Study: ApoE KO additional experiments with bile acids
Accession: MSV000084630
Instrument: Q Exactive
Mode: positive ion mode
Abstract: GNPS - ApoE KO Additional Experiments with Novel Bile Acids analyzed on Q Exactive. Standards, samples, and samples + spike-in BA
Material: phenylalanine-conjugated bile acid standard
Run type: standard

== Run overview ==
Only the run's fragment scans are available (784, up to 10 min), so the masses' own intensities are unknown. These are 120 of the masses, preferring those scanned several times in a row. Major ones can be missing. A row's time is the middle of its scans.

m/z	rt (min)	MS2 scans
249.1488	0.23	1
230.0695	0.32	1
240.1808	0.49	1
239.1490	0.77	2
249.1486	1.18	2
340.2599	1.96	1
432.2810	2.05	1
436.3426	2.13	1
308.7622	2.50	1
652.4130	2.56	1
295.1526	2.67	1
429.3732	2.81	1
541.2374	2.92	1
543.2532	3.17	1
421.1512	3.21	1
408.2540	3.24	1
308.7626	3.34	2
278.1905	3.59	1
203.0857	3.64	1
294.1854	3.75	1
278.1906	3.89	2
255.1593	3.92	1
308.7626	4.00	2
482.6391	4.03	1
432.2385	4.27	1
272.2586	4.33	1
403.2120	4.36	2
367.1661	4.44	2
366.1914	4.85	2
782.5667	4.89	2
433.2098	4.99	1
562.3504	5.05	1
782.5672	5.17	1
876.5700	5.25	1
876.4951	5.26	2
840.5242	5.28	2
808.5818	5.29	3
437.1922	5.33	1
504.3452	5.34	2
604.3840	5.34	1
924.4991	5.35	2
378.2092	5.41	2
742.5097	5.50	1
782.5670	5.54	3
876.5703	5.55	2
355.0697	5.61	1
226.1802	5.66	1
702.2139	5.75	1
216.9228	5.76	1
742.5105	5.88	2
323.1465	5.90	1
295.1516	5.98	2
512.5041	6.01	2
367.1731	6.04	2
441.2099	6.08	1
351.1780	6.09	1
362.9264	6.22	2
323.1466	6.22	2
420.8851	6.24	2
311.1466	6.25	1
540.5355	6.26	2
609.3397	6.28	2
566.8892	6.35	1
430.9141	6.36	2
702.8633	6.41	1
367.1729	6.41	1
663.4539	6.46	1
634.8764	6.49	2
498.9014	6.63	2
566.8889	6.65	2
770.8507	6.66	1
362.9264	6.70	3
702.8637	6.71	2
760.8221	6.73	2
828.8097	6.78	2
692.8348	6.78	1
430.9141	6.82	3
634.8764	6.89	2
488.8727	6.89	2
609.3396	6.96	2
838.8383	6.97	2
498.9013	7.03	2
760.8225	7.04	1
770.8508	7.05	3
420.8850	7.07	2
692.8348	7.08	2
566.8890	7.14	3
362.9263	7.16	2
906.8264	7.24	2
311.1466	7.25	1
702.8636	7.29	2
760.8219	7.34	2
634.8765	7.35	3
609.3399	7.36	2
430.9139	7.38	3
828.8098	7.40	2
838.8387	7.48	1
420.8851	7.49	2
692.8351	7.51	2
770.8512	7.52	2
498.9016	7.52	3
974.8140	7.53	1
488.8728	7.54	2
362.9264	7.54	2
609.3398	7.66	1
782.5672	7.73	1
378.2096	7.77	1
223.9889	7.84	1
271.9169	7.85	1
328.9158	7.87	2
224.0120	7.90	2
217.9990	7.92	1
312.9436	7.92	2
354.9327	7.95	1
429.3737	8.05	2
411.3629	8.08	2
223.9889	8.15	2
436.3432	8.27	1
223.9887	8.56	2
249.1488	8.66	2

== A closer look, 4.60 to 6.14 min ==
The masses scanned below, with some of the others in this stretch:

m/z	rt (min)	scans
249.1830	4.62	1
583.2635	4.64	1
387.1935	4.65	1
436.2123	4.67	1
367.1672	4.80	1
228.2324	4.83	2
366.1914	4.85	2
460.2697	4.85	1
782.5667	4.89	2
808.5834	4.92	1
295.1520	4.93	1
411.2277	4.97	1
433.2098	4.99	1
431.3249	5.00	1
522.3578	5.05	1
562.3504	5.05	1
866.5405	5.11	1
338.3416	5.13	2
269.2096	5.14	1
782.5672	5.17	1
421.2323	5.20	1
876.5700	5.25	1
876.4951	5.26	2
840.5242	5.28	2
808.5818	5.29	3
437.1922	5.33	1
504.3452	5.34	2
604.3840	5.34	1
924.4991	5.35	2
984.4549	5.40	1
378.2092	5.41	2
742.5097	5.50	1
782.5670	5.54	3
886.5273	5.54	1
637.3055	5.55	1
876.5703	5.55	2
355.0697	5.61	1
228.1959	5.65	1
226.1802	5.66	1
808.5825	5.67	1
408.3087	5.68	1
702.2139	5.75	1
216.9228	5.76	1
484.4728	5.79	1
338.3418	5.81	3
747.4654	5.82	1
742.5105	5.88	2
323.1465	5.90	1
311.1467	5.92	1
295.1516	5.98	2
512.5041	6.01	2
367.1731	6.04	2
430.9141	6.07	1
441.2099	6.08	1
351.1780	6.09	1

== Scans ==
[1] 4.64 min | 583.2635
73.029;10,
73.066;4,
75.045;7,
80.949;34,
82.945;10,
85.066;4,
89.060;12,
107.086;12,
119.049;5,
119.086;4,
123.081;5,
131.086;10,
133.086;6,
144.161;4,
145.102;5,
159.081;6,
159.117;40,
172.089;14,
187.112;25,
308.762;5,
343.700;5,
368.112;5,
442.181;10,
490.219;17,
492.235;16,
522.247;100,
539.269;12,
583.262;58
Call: C29H40N2NaO9+; most likely C29H40N2O9 as [M+Na]+. No structure assigned. Confidence 0.96.
Structure candidates for C29H40N2O9 [M+Na]+, most likely first: Geldanamycin, COC1=C2CC(C)CC(OC)C(O)C(C)C=C(C)C(OC(N)=O)C(OC)C=CC=C(C)C(=O)NC(=CC1=O)C2=O (0.13) | Herbimycin C, COC1C=CC=C(C)C(=O)NC2=CC(=O)C=C(C2=O)C(OC)C(C)CC(OC)C(O)C(C)C=C(C)C1OC(N)=O (0.03) | other (0.84)
Peak assignments: 583.262 = C29H40N2NaO9+ precursor | 522.247 = C28H37NNaO7+ (CH3NO2 lost) | 492.235 = C24H37NaO9+• | 490.219 = C24H35NaO9+• | 368.112 = C18H19NNaO6+ | 187.112 = C13H15O+ | 172.089 = C12H12O+• | 159.117 = C12H15+ | 159.081 = C11H11O+ | 145.102 = C11H13+ | 133.086 = C6H13O3+ | 131.086 = C10H11+ | 123.081 = C8H11O+ | 119.086 = C9H11+ | 119.049 = C8H7O+ | 107.086 = C8H11+ | 89.060 = C4H9O2+ | 85.066 = C5H9O+ | 75.045 = C3H7O2+ | 73.029 = C3H5O2+

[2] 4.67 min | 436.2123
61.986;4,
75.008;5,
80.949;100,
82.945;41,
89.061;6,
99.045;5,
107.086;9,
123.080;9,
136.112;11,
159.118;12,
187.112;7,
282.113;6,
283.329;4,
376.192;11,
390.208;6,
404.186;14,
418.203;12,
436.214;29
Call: Mass differences fit H2O to 418.203, C2H4O2 to 376.192. Low-mass fragments fit 159.118 C12H15+, 136.112 C9H14N+, 123.080 C8H11O+, 107.086 C8H11+. No confident formula. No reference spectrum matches.

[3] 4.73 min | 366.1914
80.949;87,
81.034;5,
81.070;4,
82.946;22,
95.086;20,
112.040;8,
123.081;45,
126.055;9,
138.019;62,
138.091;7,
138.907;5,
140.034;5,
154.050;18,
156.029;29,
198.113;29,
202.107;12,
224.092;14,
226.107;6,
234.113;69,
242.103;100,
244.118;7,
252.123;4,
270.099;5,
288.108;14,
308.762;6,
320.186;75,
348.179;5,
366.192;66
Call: C19H28NO6+; most likely C19H27NO6 as [M+H]+. No structure assigned. Confidence 0.90.
Structure candidates for C19H27NO6 [M+H]+, most likely first: Harzianic acid, CCCC=CC=CC(O)=C1C(=O)C(CC(O)(C(=O)O)C(C)C)N(C)C1=O (0.38) | CCCC=CC=CC(O)=C1C(=O)NC(CC(O)(C(=O)O)C(C)CC)C1=O (in silico) (0.05) | other (0.57)
Peak assignments: 366.192 = C19H28NO6+ precursor | 320.186 = C18H26NO4+ (CH2O2 lost) | 270.099 = C12H16NO6+ (C7H12 lost) | 242.103 = C11H16NO5+ | 234.113 = C13H16NO3+ | 226.107 = C11H16NO4+ | 224.092 = C11H14NO4+ | 198.113 = C10H16NO3+ | 156.029 = C6H6NO4+ | 154.050 = C7H8NO3+ | 140.034 = C6H6NO3+ | 138.091 = C8H12NO+ | 138.019 = C6H4NO3+ | 126.055 = C6H8NO2+ | 123.081 = C8H11O+ | 112.040 = C5H6NO2+ | 95.086 = C7H11+ | 81.034 = C5H5O+

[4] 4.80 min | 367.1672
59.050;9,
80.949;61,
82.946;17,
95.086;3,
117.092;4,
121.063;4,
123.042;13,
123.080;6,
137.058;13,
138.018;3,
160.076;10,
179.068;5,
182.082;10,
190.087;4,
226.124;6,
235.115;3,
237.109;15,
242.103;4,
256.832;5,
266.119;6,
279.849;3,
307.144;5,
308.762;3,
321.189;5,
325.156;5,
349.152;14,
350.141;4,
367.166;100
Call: Low-mass fragments fit 123.080 C8H11O+, 117.092 C6H13O2+, 95.086 C7H11+. No confident formula. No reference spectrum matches.

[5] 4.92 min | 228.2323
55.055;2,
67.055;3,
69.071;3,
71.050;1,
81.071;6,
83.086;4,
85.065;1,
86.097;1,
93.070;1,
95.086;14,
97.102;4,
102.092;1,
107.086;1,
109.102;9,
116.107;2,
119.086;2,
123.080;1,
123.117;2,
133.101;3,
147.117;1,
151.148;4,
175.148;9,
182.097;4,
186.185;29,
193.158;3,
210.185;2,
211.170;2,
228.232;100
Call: C14H30NO+; most likely C14H29NO as [M+H]+. No structure assigned. Confidence 0.90.
Peak assignments: 228.232 = C14H30NO+ precursor | 186.185 = C11H24NO+ (C3H6 lost) | 151.148 = C11H19+ | 123.117 = C9H15+ | 116.107 = C6H14NO+ | 109.102 = C8H13+ | 107.086 = C8H11+ | 102.092 = C5H12NO+ | 97.102 = C7H13+ | 95.086 = C7H11+ | 93.070 = C7H9+ | 86.097 = C5H12N+ | 85.065 = C5H9O+ | 83.086 = C6H11+ | 81.071 = C6H9+ | 71.050 = C4H7O+ | 69.071 = C5H9+ | 67.055 = C5H7+ | 55.055 = C4H7+

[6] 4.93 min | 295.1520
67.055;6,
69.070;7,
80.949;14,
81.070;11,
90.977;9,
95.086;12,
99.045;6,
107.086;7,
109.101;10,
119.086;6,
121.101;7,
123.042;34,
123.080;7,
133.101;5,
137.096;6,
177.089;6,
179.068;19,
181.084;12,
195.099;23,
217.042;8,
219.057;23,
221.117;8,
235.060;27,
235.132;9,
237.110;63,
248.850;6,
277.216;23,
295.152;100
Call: Tentative composition C14H24NaO5+. Confidence 0.65.
Peak assignments: 295.152 = C14H24NaO5+ precursor | 237.110 = C11H18NaO4+ (C3H6O lost) | 235.132 = C12H20NaO3+ (C2H4O2 lost) | 195.099 = C9H16NaO3+ | 181.084 = C8H14NaO3+ | 179.068 = C8H12NaO3+ | 177.089 = C9H14NaO2+ | 137.096 = C9H13O+ | 133.101 = C10H13+ | 123.080 = C8H11O+ | 123.042 = C5H8NaO2+ | 121.101 = C9H13+ | 119.086 = C9H11+ | 109.101 = C8H13+ | 107.086 = C8H11+ | 99.045 = C5H7O2+ | 95.086 = C7H11+ | 81.070 = C6H9+ | 69.070 = C5H9+ | 67.055 = C5H7+

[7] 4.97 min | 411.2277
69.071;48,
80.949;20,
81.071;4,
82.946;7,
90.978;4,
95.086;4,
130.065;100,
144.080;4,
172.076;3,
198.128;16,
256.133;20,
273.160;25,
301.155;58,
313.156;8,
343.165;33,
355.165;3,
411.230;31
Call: [M+H]+ of C24H30N2O4; best candidate, uncertain: C=CC(C)(C)C12CC3C(=O)OC(CC(C)C)C(=O)N3C1N(C(C)=O)c1ccccc12. Confidence 0.57. Likely class: Carboxylic acids and derivatives.
Structure candidates for C24H30N2O4 [M+H]+, most likely first: C=CC(C)(C)C12CC3C(=O)OC(CC(C)C)C(=O)N3C1N(C(C)=O)c1ccccc12 (0.57) | other (0.43)
Peak assignments: 411.230 = C24H31N2O4+ precursor | 343.165 = C19H23N2O4+ (C5H8 lost) | 313.156 = C18H21N2O3+ (C6H10O lost) | 301.155 = C17H21N2O3+ | 273.160 = C16H21N2O2+ | 256.133 = C16H18NO2+ | 198.128 = C14H16N+ | 130.065 = C9H8N+ | 81.071 = C6H9+ | 69.071 = C5H9+

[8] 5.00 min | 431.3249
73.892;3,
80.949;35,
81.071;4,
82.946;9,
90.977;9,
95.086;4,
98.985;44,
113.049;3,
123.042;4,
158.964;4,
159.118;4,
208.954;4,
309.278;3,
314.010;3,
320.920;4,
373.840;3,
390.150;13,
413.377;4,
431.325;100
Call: Tentative composition C24H44N2NaO3+. Another ion of the same compound would help confirm this.

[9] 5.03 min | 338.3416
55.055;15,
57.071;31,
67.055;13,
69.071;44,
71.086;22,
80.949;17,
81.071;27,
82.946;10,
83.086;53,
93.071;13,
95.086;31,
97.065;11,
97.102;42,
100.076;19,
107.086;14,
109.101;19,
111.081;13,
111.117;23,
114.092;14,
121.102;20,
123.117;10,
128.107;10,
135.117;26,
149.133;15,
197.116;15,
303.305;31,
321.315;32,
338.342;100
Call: Likely the lipid FA 22:1 amide (C22H43NO, [M+H]+). Confidence 0.85.
Peak assignments: 338.342 = C22H44NO+ precursor | 321.315 = C22H41O+ (NH3 lost) | 303.305 = C22H39+ (H2O + NH3 lost) | 149.133 = C11H17+ | 135.117 = C10H15+ | 128.107 = C7H14NO+ | 123.117 = C9H15+ | 121.102 = C9H13+ | 114.092 = C6H12NO+ | 111.117 = C8H15+ | 111.081 = C7H11O+ | 109.101 = C8H13+ | 107.086 = C8H11+ | 100.076 = C5H10NO+ | 97.102 = C7H13+ | 97.065 = C6H9O+ | 95.086 = C7H11+ | 93.071 = C7H9+ | 83.086 = C6H11+ | 81.071 = C6H9+ | 71.086 = C5H11+ | 69.071 = C5H9+ | 67.055 = C5H7+ | 57.071 = C4H9+ | 55.055 = C4H7+

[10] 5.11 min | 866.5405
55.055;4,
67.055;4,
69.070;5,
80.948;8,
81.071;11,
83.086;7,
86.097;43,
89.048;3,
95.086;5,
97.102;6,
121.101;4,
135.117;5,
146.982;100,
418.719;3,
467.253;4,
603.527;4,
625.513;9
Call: Low-mass fragments fit 97.102 C7H13+, 95.086 C7H11+, 86.097 C5H12N+, 83.086 C6H11+, 81.071 C6H9+. Often a marker: 86.097 (leucine or isoleucine immonium); isomers are possible. No confident formula. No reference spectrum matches.

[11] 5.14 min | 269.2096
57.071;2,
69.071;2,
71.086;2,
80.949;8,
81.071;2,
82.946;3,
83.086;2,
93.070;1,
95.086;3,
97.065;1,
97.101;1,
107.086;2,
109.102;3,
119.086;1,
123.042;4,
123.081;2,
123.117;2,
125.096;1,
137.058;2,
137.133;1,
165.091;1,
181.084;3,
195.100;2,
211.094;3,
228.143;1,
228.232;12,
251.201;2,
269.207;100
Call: Low-mass fragments fit 125.096 C8H13O+, 123.117 C9H15+, 123.081 C8H11O+, 97.101 C7H13+, 71.086 C5H11+, 69.071 C5H9+. No confident formula. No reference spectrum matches.

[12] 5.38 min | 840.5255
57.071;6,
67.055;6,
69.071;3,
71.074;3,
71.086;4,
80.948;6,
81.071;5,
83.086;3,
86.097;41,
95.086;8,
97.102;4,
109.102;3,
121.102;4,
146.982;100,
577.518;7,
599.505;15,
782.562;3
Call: Low-mass fragments fit 95.086 C7H11+, 86.097 C5H12N+. Often a marker: 86.097 (leucine or isoleucine immonium); isomers are possible. No confident formula. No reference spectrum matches.

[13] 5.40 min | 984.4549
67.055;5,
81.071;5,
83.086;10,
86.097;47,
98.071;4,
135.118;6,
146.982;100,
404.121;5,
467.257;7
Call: Low-mass fragments fit 86.097 C5H12N+, 83.086 C6H11+, 81.071 C6H9+, 67.055 C5H7+. Often a marker: 86.097 (leucine or isoleucine immonium); isomers are possible. No confident formula. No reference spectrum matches.

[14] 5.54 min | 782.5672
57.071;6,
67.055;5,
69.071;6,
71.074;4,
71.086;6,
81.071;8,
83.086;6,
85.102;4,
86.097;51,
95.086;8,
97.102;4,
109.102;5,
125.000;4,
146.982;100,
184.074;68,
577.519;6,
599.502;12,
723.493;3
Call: C42H82NNaO8P+; most likely C42H82NO8P as [M+Na]+. No structure assigned. Confidence 0.74. Likely class: Glycerophospholipids.
Peak assignments: 599.502 = C37H68NaO4+ | 146.982 = C2H5NaO4P+ | 109.102 = C8H13+ | 97.102 = C7H13+ | 95.086 = C7H11+ | 86.097 = C5H12N+ | 83.086 = C6H11+ | 81.071 = C6H9+ | 71.086 = C5H11+ | 69.071 = C5H9+ | 67.055 = C5H7+ | 57.071 = C4H9+

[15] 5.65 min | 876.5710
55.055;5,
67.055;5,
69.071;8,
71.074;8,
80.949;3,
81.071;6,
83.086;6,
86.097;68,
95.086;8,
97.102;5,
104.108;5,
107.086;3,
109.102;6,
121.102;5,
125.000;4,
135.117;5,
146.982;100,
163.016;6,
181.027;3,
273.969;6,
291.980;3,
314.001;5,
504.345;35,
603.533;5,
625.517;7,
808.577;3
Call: Low-mass fragments fit 109.102 C8H13+, 97.102 C7H13+, 95.086 C7H11+, 86.097 C5H12N+, 83.086 C6H11+, 81.071 C6H9+, 69.071 C5H9+. No confident formula. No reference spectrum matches.

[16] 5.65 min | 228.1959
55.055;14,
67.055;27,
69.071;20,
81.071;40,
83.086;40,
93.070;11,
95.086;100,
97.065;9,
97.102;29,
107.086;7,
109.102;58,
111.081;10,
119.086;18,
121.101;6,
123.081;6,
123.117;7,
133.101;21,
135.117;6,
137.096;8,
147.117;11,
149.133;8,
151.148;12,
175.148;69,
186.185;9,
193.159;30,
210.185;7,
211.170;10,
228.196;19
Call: Ion formula C13H26NO2+; adduct and structure open. Confidence 1.00. Likely class: Fatty Acyls.
Peak assignments: 228.196 = C13H26NO2+ precursor | 211.170 = C13H23O2+ (NH3 lost) | 210.185 = C13H24NO+ (H2O lost) | 193.159 = C13H21O+ (H2O + NH3 lost) | 186.185 = C11H24NO+ (C2H2O lost) | 175.148 = C13H19+ (2 H2O + NH3 lost) | 151.148 = C11H19+ (C2H7NO2 lost) | 149.133 = C11H17+ | 147.117 = C11H15+ | 135.117 = C10H15+ | 133.101 = C10H13+ | 123.117 = C9H15+ | 123.081 = C8H11O+ | 121.101 = C9H13+ | 119.086 = C9H11+ | 111.081 = C7H11O+ | 109.102 = C8H13+ | 107.086 = C8H11+ | 97.102 = C7H13+ | 97.065 = C6H9O+ | 95.086 = C7H11+ | 93.070 = C7H9+ | 83.086 = C6H11+ | 81.071 = C6H9+ | 69.071 = C5H9+ | 67.055 = C5H7+ | 55.055 = C4H7+

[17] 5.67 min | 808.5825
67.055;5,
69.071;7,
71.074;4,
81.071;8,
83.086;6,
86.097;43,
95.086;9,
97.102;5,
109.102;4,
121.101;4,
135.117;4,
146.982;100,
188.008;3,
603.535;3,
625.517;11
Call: C44H84NNaO8P+; most likely C44H84NO8P as [M+Na]+. No structure assigned. Confidence 0.82. Likely class: Glycerophospholipids.
Peak assignments: 146.982 = C2H5NaO4P+ | 135.117 = C10H15+ | 121.101 = C9H13+ | 109.102 = C8H13+ | 97.102 = C7H13+ | 95.086 = C7H11+ | 86.097 = C5H12N+ | 83.086 = C6H11+ | 81.071 = C6H9+ | 69.071 = C5H9+ | 67.055 = C5H7+

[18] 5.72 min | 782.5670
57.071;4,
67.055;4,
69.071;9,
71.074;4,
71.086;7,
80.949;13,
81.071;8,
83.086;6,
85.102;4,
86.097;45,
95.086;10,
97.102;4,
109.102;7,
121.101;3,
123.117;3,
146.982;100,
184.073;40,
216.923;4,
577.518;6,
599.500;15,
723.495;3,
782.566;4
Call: C42H82NNaO8P+; most likely C42H82NO8P as [M+Na]+. No structure assigned. Confidence 0.72. Likely class: Glycerophospholipids.
Peak assignments: 782.566 = C42H82NNaO8P+ precursor | 577.518 = C35H70NaO4+ | 146.982 = C2H5NaO4P+ | 109.102 = C8H13+ | 97.102 = C7H13+ | 95.086 = C7H11+ | 86.097 = C5H12N+ | 85.102 = C6H13+ | 83.086 = C6H11+ | 81.071 = C6H9+ | 71.086 = C5H11+ | 69.071 = C5H9+ | 67.055 = C5H7+ | 57.071 = C4H9+

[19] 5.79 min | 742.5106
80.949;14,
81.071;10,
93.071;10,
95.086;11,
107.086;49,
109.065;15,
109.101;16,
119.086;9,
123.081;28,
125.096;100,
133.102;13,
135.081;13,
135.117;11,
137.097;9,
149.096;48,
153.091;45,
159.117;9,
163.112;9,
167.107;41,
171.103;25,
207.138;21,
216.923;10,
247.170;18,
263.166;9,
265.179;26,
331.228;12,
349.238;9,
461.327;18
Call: Likely Nigericin, COC1CC(CC2CCC(C)C(C(C)C(=O)O)O2)OC2(OC(C)(C3CCC(C)(C4OC(C5OC(O)(CO)C(C)CC5C)CC4C)O3)CC2C)C1C or a close isomer (C40H68O11, [M+NH4]+). Confidence 0.80.
Structure candidates for C40H68O11 [M+NH4]+, most likely first: Nigericin, COC1CC(CC2CCC(C)C(C(C)C(=O)O)O2)OC2(OC(C)(C3CCC(C)(C4OC(C5OC(O)(CO)C(C)CC5C)CC4C)O3)CC2C)C1C (0.34) | Abierixin, COC1CC(CC(O)CCC(C)C=C(C)C(=O)O)OC2(OC(C)(C3CCC(C)(C4OC(C5OC(O)(CO)C(C)CC5C)CC4C)O3)CC2C)C1C (0.17) | CC1CC(C)C(O)(CO)OC1C1CC(C)C(C2(C)CCC(C3(C)CC(C)C4(OC(CC5CCC(C)C(C(C)C(=O)O)O5)CC(CO)C4C)O3)O2)O1 (0.05) | other (0.44)
Peak assignments: 461.327 = C28H45O5+ | 349.238 = C21H33O4+ | 331.228 = C21H31O3+ | 263.166 = C16H23O3+ | 247.170 = C16H23O2+ | 207.138 = C13H19O2+ | 171.103 = C9H15O3+ | 167.107 = C10H15O2+ | 163.112 = C11H15O+ | 159.117 = C12H15+ | 153.091 = C9H13O2+ | 149.096 = C10H13O+ | 137.097 = C9H13O+ | 135.117 = C10H15+ | 135.081 = C9H11O+ | 133.102 = C10H13+ | 125.096 = C8H13O+ | 123.081 = C8H11O+ | 119.086 = C9H11+ | 109.101 = C8H13+ | 109.065 = C7H9O+ | 107.086 = C8H11+ | 95.086 = C7H11+ | 93.071 = C7H9+ | 81.071 = C6H9+

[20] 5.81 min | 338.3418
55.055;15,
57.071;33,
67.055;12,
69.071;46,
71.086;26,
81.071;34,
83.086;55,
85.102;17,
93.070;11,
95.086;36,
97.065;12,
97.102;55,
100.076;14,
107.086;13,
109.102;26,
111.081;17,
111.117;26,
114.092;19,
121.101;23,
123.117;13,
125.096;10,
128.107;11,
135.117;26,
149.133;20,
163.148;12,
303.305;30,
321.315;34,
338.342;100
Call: C22H44NO+; most likely C22H43NO as [M+H]+. No structure assigned. Confidence 0.96. Likely class: Fatty Acyls.
Peak assignments: 338.342 = C22H44NO+ precursor | 321.315 = C22H41O+ (NH3 lost) | 303.305 = C22H39+ (H2O + NH3 lost) | 163.148 = C12H19+ | 149.133 = C11H17+ | 135.117 = C10H15+ | 128.107 = C7H14NO+ | 125.096 = C8H13O+ | 123.117 = C9H15+ | 121.101 = C9H13+ | 114.092 = C6H12NO+ | 111.117 = C8H15+ | 111.081 = C7H11O+ | 109.102 = C8H13+ | 107.086 = C8H11+ | 100.076 = C5H10NO+ | 97.102 = C7H13+ | 97.065 = C6H9O+ | 95.086 = C7H11+ | 93.070 = C7H9+ | 85.102 = C6H13+ | 83.086 = C6H11+ | 81.071 = C6H9+ | 71.086 = C5H11+ | 69.071 = C5H9+ | 67.055 = C5H7+ | 57.071 = C4H9+ | 55.055 = C4H7+

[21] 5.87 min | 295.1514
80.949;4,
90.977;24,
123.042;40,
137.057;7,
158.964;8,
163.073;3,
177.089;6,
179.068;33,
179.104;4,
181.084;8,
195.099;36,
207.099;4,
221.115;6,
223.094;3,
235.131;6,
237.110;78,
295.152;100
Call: Tentative composition C14H24NaO5+. Confidence 0.58.
Peak assignments: 295.152 = C14H24NaO5+ precursor | 237.110 = C11H18NaO4+ (C3H6O lost) | 235.131 = C12H20NaO3+ (C2H4O2 lost) | 221.115 = C11H18NaO3+ (C3H6O2 lost) | 207.099 = C10H16NaO3+ (C4H8O2 lost) | 195.099 = C9H16NaO3+ | 181.084 = C8H14NaO3+ | 179.068 = C8H12NaO3+ | 177.089 = C9H14NaO2+ | 137.057 = C6H10NaO2+ | 123.042 = C5H8NaO2+

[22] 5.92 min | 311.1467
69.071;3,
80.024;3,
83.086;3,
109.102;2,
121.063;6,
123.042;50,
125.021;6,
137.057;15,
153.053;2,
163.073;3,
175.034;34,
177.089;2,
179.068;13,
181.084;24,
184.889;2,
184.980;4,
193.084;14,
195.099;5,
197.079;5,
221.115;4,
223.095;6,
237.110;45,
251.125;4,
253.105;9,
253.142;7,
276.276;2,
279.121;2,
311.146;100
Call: C14H24NaO6+; most likely C14H24O6 as [M+Na]+. No structure assigned. Confidence 0.85.
Peak assignments: 311.146 = C14H24NaO6+ precursor | 279.121 = C13H20NaO5+ (CH4O lost) | 253.142 = C12H22NaO4+ (C2H2O2 lost) | 253.105 = C11H18NaO5+ (C3H6O lost) | 251.125 = C12H20NaO4+ (C2H4O2 lost) | 237.110 = C11H18NaO4+ (C3H6O2 lost) | 223.095 = C10H16NaO4+ (C4H8O2 lost) | 221.115 = C11H18NaO3+ (C3H6O3 lost) | 197.079 = C8H14NaO4+ | 195.099 = C9H16NaO3+ | 193.084 = C9H14NaO3+ | 181.084 = C8H14NaO3+ | 179.068 = C8H12NaO3+ | 177.089 = C9H14NaO2+ | 163.073 = C8H12NaO2+ | 153.053 = C6H10NaO3+ | 137.057 = C6H10NaO2+ | 125.021 = C4H6NaO3+ | 123.042 = C5H8NaO2+ | 121.063 = C6H10NaO+ | 109.102 = C8H13+ | 83.086 = C6H11+ | 69.071 = C5H9+

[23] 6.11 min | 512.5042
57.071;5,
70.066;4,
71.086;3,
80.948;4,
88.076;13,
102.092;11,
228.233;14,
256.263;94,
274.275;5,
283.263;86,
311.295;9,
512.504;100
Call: Ion formula C32H66NO3+; adduct and structure open. Confidence 0.99.
Peak assignments: 512.504 = C32H66NO3+ precursor | 311.295 = C20H39O2+ | 283.263 = C18H35O2+ | 274.275 = C16H36NO2+ | 256.263 = C16H34NO+ | 228.233 = C14H30NO+ | 102.092 = C5H12NO+ | 88.076 = C4H10NO+ | 70.066 = C4H8N+ | 57.071 = C4H9+

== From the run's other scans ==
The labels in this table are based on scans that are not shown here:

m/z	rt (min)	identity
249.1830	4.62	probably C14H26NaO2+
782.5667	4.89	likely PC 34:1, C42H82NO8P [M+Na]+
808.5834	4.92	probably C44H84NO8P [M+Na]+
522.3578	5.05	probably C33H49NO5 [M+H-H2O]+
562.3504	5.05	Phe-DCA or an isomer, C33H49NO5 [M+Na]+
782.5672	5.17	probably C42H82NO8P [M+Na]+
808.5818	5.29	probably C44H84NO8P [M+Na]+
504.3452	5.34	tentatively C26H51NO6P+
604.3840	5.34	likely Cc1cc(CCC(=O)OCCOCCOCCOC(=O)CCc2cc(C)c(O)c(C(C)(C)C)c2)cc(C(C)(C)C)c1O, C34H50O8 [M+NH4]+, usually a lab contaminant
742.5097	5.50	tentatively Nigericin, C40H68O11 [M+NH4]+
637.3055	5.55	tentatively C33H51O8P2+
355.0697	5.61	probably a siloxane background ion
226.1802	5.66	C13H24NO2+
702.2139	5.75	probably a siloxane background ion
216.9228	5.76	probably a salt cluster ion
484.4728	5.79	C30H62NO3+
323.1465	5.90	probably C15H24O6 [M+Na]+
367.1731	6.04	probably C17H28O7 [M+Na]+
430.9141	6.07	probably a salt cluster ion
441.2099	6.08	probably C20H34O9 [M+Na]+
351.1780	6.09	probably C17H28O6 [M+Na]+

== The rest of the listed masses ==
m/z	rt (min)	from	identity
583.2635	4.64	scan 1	probably C29H40N2O9 [M+Na]+
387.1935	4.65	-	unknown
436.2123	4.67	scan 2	unknown
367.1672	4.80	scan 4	unknown
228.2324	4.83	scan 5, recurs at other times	probably C14H29NO [M+H]+ (perhaps background, or a peak's tail)
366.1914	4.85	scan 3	probably C19H27NO6 [M+H]+
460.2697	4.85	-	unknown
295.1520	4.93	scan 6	tentatively C14H24NaO5+
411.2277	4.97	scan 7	tentatively C=CC(C)(C)C12CC3C(=O)OC(CC(C)C)C(=O)N3C1N(C(C)=O)c1ccccc12, C24H30N2O4 [M+H]+
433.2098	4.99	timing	probably [M+Na]+ of the molecule that gives 411.2277 (C24H30N2O4)
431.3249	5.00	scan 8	tentatively C24H44N2NaO3+
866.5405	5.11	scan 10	unknown
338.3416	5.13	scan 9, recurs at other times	likely FA 22:1 amide, C22H43NO [M+H]+, usually a lab contaminant (perhaps background, or a peak's tail)
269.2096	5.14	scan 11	unknown
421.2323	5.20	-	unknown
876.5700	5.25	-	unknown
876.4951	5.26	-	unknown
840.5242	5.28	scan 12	unknown
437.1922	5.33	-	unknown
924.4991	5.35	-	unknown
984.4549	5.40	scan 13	unknown
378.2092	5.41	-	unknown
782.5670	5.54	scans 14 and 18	probably C42H82NO8P [M+Na]+
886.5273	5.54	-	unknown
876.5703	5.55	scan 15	unknown
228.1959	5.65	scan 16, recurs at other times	C13H26NO2+ (perhaps background, or a peak's tail)
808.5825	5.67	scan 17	probably C44H84NO8P [M+Na]+
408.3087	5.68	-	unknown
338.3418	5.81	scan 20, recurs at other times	probably C22H43NO [M+H]+ (perhaps background, or a peak's tail)
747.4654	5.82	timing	probably [M+Na]+ of the molecule that gives 742.5105 (likely Nigericin or an isomer)
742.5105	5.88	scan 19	likely Nigericin or an isomer, C40H68O11 [M+NH4]+
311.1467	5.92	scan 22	probably C14H24O6 [M+Na]+
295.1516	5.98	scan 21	tentatively C14H24NaO5+
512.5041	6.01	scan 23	C32H66NO3+

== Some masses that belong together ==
- At 4.97 min, 2 masses probably come from one molecule, tentatively C=CC(C)(C)C12CC3C(=O)OC(CC(C)C)C(=O)N3C1N(C(C)=O)c1ccccc12 (C24H30N2O4): 411.2277 [M+H]+ and 433.2098 [M+Na]+.
- At 5.88 min, 2 masses probably come from one molecule, likely Nigericin or an isomer (C40H68O11): 742.5105 [M+NH4]+ and 747.4654 [M+Na]+.